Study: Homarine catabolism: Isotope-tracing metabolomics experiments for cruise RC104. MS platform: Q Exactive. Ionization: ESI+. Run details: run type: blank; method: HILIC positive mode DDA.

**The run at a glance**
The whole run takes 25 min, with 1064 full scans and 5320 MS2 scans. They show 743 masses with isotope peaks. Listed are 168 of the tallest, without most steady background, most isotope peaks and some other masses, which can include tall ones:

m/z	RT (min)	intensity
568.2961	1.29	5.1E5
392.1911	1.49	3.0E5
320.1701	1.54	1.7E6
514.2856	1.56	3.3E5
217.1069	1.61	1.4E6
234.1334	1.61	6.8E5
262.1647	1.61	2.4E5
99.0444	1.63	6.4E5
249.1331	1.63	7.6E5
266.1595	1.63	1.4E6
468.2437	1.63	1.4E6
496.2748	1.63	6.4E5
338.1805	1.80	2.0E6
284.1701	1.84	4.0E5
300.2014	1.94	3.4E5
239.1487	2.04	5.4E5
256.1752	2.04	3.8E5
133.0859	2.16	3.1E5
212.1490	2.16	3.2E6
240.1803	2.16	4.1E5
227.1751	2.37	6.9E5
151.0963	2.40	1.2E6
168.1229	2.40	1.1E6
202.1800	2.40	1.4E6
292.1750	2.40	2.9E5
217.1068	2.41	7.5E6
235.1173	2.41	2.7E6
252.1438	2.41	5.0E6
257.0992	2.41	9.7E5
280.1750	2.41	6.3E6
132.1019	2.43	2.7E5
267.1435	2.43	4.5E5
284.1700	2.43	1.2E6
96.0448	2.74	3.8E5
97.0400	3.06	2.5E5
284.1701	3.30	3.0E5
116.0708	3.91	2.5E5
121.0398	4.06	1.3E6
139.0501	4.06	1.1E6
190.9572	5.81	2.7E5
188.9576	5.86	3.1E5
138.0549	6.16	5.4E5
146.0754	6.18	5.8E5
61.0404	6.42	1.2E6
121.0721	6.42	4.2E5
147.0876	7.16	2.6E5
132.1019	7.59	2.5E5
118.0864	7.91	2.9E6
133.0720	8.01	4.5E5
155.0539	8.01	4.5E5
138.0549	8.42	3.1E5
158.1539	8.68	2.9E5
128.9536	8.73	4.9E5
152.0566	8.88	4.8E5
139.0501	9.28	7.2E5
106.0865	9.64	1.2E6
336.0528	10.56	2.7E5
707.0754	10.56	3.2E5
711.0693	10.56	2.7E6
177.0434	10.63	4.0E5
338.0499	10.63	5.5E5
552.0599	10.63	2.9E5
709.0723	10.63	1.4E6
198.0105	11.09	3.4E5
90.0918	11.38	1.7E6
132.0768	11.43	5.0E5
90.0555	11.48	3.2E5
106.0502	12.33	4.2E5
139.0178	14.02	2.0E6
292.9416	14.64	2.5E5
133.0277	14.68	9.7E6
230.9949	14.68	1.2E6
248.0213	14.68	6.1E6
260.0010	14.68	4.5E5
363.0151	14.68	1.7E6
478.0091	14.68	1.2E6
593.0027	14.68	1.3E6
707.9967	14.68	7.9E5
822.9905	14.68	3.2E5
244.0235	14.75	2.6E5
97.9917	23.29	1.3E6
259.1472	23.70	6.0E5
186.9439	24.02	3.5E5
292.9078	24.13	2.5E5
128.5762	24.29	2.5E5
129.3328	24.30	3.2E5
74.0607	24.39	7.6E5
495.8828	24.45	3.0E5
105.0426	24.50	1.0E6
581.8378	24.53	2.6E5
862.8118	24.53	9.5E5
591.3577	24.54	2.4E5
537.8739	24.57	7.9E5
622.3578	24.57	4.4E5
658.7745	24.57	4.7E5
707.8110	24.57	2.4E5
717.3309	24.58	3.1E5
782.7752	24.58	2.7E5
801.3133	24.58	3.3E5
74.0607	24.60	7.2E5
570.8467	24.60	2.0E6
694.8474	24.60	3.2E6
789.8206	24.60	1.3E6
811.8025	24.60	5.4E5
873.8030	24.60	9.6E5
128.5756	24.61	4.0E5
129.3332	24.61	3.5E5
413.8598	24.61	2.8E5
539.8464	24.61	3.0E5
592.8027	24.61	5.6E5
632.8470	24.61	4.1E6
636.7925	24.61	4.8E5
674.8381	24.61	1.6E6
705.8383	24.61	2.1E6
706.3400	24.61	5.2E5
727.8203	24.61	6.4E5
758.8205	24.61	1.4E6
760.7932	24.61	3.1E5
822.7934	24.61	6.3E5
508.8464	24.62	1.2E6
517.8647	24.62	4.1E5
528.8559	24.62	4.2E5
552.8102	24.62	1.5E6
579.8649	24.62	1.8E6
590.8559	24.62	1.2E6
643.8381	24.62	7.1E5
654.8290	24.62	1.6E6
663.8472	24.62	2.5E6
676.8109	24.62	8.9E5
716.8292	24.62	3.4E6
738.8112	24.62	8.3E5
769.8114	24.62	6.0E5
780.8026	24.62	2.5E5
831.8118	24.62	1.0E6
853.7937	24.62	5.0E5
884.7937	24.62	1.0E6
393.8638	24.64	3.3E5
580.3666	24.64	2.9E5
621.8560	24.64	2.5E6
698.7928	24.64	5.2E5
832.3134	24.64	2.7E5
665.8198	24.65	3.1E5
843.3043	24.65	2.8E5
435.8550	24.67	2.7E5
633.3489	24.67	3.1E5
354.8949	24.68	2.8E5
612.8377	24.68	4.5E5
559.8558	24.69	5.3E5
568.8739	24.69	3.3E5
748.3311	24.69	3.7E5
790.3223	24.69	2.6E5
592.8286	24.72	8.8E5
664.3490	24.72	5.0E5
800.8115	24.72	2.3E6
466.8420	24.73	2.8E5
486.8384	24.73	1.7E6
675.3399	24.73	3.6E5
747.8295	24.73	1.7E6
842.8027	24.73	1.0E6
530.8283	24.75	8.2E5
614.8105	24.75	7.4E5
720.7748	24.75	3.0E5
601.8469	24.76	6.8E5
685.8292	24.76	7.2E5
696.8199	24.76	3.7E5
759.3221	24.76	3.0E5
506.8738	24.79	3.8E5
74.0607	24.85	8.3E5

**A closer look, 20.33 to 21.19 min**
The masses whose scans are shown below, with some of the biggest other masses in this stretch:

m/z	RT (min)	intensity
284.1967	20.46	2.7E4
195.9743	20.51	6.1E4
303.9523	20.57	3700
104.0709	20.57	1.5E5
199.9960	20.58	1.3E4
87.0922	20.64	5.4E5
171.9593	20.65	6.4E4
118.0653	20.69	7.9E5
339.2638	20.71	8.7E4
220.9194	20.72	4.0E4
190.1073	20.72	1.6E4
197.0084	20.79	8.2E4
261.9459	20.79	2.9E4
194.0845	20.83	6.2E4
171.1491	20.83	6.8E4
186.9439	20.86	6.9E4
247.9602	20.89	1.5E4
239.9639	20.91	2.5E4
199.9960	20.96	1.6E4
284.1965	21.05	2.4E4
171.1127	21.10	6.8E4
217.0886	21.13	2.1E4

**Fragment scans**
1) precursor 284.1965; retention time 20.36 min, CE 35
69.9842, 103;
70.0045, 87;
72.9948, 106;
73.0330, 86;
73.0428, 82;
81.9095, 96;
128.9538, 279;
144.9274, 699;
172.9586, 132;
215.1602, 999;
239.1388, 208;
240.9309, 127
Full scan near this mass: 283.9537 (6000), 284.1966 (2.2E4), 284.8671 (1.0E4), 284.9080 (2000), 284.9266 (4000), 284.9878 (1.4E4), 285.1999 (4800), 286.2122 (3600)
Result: Reads as inorganic or metal-containing ion. A better scan would help confirm this. Confidence 0.78.

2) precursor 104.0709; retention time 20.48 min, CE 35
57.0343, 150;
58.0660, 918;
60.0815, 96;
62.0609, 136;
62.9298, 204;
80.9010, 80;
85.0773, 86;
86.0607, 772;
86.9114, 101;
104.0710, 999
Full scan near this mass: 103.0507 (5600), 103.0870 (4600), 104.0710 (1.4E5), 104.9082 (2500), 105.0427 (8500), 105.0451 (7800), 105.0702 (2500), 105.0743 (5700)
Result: Mass differences fit H2O to 86.0607, C2H2O to 62.0609, CO2 to 60.0815, CH2O2 to 58.0660. [M+H]+ of C4H9NO2; best candidate, uncertain: 3-aminoisobutanoic acid, CC(CN)C(=O)O. Confidence 0.69. Likely class: Carboxylic acids and derivatives.
Candidates for C4H9NO2 [M+H]+, with the chance of each: 0.69 3-aminoisobutanoic acid, CC(CN)C(=O)O | 0.31 not listed

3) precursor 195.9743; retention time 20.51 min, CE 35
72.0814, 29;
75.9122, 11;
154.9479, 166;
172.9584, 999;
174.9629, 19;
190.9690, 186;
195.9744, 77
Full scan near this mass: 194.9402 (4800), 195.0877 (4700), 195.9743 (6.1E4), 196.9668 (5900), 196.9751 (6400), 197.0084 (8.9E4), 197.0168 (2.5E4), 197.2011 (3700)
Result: Reads as inorganic or metal-containing ion. Confidence 0.80.

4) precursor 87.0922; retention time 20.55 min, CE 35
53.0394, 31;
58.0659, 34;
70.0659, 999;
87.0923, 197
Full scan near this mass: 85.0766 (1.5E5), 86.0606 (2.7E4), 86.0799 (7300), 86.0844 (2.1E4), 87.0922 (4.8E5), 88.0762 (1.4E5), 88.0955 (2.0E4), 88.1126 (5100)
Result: Mass differences fit NH3 to 70.0659. C4H11N2+; most likely C4H10N2 as [M+H]+. No structure assigned. Confidence 0.85.
Candidates for C4H10N2 [M+H]+, with the chance of each: 0.11 2-methylprop-1-ene-1,1-diamine, CC(C)=C(N)N | 0.04 1-imino-2-methylpropan-2-amine, CC(C)(N)C=N | 0.04 but-3-ene-1,1-diamine, C=CCC(N)N | 0.04 2-(methylideneamino)propan-2-amine, C=NC(C)(C)N | 0.03 pyrrolidin-3-amine, NC1CCNC1 | 0.74 not listed

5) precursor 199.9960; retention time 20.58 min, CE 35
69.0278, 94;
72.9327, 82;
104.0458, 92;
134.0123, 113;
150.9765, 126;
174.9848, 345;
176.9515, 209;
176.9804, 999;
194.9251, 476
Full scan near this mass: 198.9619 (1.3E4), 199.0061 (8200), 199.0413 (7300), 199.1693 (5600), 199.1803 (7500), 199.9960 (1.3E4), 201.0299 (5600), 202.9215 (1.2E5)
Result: Reads as inorganic or metal-containing ion. Confidence 0.80.

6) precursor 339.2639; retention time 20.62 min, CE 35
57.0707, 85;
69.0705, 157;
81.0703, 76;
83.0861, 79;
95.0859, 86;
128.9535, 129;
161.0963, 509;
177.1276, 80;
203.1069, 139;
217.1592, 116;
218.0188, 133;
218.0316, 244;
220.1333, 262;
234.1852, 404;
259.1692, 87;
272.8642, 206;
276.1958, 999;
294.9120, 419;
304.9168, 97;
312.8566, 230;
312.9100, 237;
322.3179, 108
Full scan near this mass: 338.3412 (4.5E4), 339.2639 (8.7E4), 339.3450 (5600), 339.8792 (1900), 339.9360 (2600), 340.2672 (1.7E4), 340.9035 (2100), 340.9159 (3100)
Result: Low-mass fragments fit 95.0859 C7H11+, 83.0861 C6H11+, 81.0703 C6H9+, 69.0705 C5H9+.

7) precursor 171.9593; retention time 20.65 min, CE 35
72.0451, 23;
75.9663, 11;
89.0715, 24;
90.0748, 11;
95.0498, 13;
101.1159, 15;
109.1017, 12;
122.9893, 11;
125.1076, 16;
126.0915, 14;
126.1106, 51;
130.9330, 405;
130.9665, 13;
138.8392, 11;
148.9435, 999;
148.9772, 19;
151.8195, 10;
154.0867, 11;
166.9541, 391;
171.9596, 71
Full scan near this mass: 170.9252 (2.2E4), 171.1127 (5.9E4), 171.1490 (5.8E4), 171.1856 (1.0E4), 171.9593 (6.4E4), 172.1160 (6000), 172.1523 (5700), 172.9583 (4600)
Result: Reads as inorganic or metal-containing ion. Confidence 0.80.

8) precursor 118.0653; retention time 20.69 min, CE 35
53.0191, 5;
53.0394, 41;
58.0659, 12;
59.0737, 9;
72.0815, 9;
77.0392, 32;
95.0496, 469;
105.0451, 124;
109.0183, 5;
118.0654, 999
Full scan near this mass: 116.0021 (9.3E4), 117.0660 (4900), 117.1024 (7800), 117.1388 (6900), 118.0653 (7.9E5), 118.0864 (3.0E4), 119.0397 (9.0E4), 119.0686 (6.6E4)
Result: Best ion formula, uncertain: C8H8N+.

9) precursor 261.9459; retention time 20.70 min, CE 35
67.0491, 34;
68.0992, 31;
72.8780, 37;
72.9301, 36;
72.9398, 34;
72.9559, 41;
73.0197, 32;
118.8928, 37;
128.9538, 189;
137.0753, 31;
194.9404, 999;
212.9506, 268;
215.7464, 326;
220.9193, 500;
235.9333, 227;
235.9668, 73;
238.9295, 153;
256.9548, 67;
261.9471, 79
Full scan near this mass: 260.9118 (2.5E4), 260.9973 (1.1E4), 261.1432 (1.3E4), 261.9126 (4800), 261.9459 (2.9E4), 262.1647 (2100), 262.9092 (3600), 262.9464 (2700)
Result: Reads as inorganic or metal-containing ion. Confidence 0.80.

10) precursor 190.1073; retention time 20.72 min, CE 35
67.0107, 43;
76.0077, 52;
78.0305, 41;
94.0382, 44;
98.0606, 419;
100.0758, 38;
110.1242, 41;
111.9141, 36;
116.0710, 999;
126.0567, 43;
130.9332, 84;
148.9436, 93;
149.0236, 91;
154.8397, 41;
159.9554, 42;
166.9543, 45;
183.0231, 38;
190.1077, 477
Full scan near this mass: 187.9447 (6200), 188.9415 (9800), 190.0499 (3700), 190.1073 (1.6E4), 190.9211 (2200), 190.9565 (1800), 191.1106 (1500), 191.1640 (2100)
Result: Best ion formula, uncertain: C8H16NO4+. This spectrum alone may not be enough to confirm it. Confidence 0.84.

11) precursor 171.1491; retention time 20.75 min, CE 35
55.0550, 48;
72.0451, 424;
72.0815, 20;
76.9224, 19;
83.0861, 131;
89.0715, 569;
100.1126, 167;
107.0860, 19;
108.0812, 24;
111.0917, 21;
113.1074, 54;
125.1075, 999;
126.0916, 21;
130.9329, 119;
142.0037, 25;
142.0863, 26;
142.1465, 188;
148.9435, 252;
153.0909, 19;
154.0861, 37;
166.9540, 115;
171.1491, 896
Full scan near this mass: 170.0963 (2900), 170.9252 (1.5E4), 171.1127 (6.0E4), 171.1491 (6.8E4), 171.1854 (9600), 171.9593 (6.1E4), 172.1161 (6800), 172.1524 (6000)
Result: Mass differences fit C2H6O to 125.1075. C9H19N2O+; most likely C9H18N2O as [M+H]+. No structure assigned. Confidence 0.84. The spectrum may be mixed.

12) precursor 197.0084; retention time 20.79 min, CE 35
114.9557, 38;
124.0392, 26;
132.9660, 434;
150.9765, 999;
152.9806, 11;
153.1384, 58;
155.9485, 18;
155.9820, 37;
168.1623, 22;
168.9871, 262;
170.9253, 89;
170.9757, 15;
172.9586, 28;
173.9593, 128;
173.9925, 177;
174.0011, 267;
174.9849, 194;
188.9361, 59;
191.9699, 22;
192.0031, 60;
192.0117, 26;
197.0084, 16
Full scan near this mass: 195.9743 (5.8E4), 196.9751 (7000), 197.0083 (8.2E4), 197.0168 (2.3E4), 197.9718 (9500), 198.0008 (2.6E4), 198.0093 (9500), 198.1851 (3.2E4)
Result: Reads as inorganic or metal-containing ion. Confidence 0.80.

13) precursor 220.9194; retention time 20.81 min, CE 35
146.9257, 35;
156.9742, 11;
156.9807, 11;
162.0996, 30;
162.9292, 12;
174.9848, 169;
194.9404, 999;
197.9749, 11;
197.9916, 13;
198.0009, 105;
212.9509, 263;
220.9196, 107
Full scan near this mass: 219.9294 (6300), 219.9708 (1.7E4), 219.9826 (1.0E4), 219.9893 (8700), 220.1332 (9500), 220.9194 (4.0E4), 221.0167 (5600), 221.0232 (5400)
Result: Reads as inorganic or metal-containing ion. Confidence 0.80.

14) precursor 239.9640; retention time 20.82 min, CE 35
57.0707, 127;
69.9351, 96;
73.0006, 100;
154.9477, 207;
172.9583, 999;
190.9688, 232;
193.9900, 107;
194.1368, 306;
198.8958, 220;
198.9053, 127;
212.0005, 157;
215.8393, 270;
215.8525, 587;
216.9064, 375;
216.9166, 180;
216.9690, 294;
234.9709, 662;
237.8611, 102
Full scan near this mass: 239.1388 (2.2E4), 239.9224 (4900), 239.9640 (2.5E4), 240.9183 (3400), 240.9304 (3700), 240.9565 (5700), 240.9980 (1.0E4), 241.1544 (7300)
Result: Reads as inorganic or metal-containing ion. Confidence 0.80.

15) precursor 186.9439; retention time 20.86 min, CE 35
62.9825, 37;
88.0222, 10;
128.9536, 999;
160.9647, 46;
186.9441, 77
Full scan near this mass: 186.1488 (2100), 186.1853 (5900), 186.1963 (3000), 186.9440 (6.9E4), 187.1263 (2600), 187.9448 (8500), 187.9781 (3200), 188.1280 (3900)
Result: Reads as inorganic or metal-containing ion. Confidence 0.80.

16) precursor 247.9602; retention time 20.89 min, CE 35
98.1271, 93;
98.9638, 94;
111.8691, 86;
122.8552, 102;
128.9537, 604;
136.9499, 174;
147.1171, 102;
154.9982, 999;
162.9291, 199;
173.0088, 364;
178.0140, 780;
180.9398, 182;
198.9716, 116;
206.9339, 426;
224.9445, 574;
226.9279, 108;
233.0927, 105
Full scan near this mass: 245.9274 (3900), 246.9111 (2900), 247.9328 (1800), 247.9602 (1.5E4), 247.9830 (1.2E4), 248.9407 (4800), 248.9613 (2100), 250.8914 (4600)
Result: Reads as inorganic or metal-containing ion. Confidence 0.80.

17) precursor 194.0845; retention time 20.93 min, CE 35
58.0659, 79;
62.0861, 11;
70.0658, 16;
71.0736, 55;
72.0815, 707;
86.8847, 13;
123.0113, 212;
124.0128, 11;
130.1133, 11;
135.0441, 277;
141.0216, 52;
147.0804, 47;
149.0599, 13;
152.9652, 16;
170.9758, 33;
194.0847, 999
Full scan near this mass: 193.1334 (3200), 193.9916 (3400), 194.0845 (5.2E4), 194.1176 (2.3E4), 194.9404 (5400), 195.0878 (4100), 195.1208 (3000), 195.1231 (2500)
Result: Best ion formula, uncertain: C7H16NO3S+. Confidence 0.77.

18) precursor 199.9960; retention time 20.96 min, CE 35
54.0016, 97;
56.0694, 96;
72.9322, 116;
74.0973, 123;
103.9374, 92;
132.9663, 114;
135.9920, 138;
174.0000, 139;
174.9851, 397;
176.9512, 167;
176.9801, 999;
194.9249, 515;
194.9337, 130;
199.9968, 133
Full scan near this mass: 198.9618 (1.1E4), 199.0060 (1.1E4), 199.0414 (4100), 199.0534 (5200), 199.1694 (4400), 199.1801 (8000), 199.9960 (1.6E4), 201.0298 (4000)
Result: Reads as inorganic or metal-containing ion. Confidence 0.80.

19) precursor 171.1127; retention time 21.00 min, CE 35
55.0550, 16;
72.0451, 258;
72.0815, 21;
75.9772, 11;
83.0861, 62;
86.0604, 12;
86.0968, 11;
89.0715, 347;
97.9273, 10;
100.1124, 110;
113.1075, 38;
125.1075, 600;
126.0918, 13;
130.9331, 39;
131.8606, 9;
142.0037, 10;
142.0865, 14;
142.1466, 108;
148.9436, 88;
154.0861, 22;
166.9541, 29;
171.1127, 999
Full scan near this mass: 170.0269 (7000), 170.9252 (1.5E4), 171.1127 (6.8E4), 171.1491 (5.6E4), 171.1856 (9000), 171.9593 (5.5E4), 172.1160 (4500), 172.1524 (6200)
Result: Mass differences fit CH2O2 to 125.1075. C8H15N2O2+; most likely C8H14N2O2 as [M+H]+. No structure assigned. Confidence 0.81. Likely class: Carboxylic acids and derivatives. The spectrum may be mixed.

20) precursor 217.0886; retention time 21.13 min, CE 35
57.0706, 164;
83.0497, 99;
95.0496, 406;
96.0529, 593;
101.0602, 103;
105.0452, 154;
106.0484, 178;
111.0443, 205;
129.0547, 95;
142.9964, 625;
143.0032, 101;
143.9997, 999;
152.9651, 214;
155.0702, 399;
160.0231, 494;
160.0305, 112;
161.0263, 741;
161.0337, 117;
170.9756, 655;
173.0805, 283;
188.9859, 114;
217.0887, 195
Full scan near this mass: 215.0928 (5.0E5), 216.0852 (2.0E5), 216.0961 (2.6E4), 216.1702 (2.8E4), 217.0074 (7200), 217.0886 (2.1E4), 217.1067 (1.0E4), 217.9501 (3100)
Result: Mass differences fit C4H8 to 161.0263. Low-mass fragments fit 129.0547 C6H9O3+, 111.0443 C6H7O2+, 101.0602 C5H9O2+, 95.0496 C6H7O+, 83.0497 C5H7O+.

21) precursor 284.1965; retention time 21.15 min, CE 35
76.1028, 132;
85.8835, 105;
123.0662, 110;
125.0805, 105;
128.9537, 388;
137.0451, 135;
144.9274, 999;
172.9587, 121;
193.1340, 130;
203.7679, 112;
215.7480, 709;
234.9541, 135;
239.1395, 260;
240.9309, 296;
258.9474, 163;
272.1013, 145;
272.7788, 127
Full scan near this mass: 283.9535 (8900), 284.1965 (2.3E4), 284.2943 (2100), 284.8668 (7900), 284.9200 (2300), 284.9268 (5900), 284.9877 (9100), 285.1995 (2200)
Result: Reads as inorganic or metal-containing ion. A better scan would help confirm this. Confidence 0.78.

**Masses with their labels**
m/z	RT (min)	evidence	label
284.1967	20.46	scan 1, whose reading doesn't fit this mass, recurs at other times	unknown (perhaps background, or a peak's tail)
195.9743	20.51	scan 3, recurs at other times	probably an inorganic or metal-containing ion (perhaps background, or a peak's tail)
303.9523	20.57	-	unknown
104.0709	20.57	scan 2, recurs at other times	tentatively 3-aminoisobutanoic acid, C4H9NO2 [M+H]+ (perhaps background, or a peak's tail)
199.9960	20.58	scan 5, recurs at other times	probably an inorganic or metal-containing ion (perhaps background, or a peak's tail)
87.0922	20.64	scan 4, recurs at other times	probably C4H10N2 [M+H]+ (perhaps background, or a peak's tail)
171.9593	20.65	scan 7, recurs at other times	probably an inorganic or metal-containing ion (perhaps background, or a peak's tail)
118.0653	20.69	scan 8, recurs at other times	tentatively C8H8N+ (perhaps background, or a peak's tail)
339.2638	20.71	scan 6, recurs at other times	unknown (perhaps background, or a peak's tail)
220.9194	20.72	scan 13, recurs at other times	probably an inorganic or metal-containing ion (perhaps background, or a peak's tail)
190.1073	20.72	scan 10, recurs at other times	tentatively C8H16NO4+ (perhaps background, or a peak's tail)
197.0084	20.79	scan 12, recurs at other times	probably an inorganic or metal-containing ion (perhaps background, or a peak's tail)
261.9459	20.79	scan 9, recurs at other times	probably an inorganic or metal-containing ion (perhaps background, or a peak's tail)
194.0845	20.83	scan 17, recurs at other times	tentatively C7H16NO3S+ (perhaps background, or a peak's tail)
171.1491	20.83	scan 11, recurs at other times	probably C9H18N2O [M+H]+ (the spectrum may be mixed) (perhaps background, or a peak's tail)
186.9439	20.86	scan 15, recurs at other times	probably an inorganic or metal-containing ion (perhaps background, or a peak's tail)
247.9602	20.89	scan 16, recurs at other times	probably an inorganic or metal-containing ion (perhaps background, or a peak's tail)
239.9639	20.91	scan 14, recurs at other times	probably an inorganic or metal-containing ion (perhaps background, or a peak's tail)
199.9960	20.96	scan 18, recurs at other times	probably an inorganic or metal-containing ion (perhaps background, or a peak's tail)
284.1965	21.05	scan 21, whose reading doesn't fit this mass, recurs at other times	unknown (perhaps background, or a peak's tail)
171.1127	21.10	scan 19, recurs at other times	probably C8H14N2O2 [M+H]+ (the spectrum may be mixed) (perhaps background, or a peak's tail)
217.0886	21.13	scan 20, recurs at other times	unknown (perhaps background, or a peak's tail)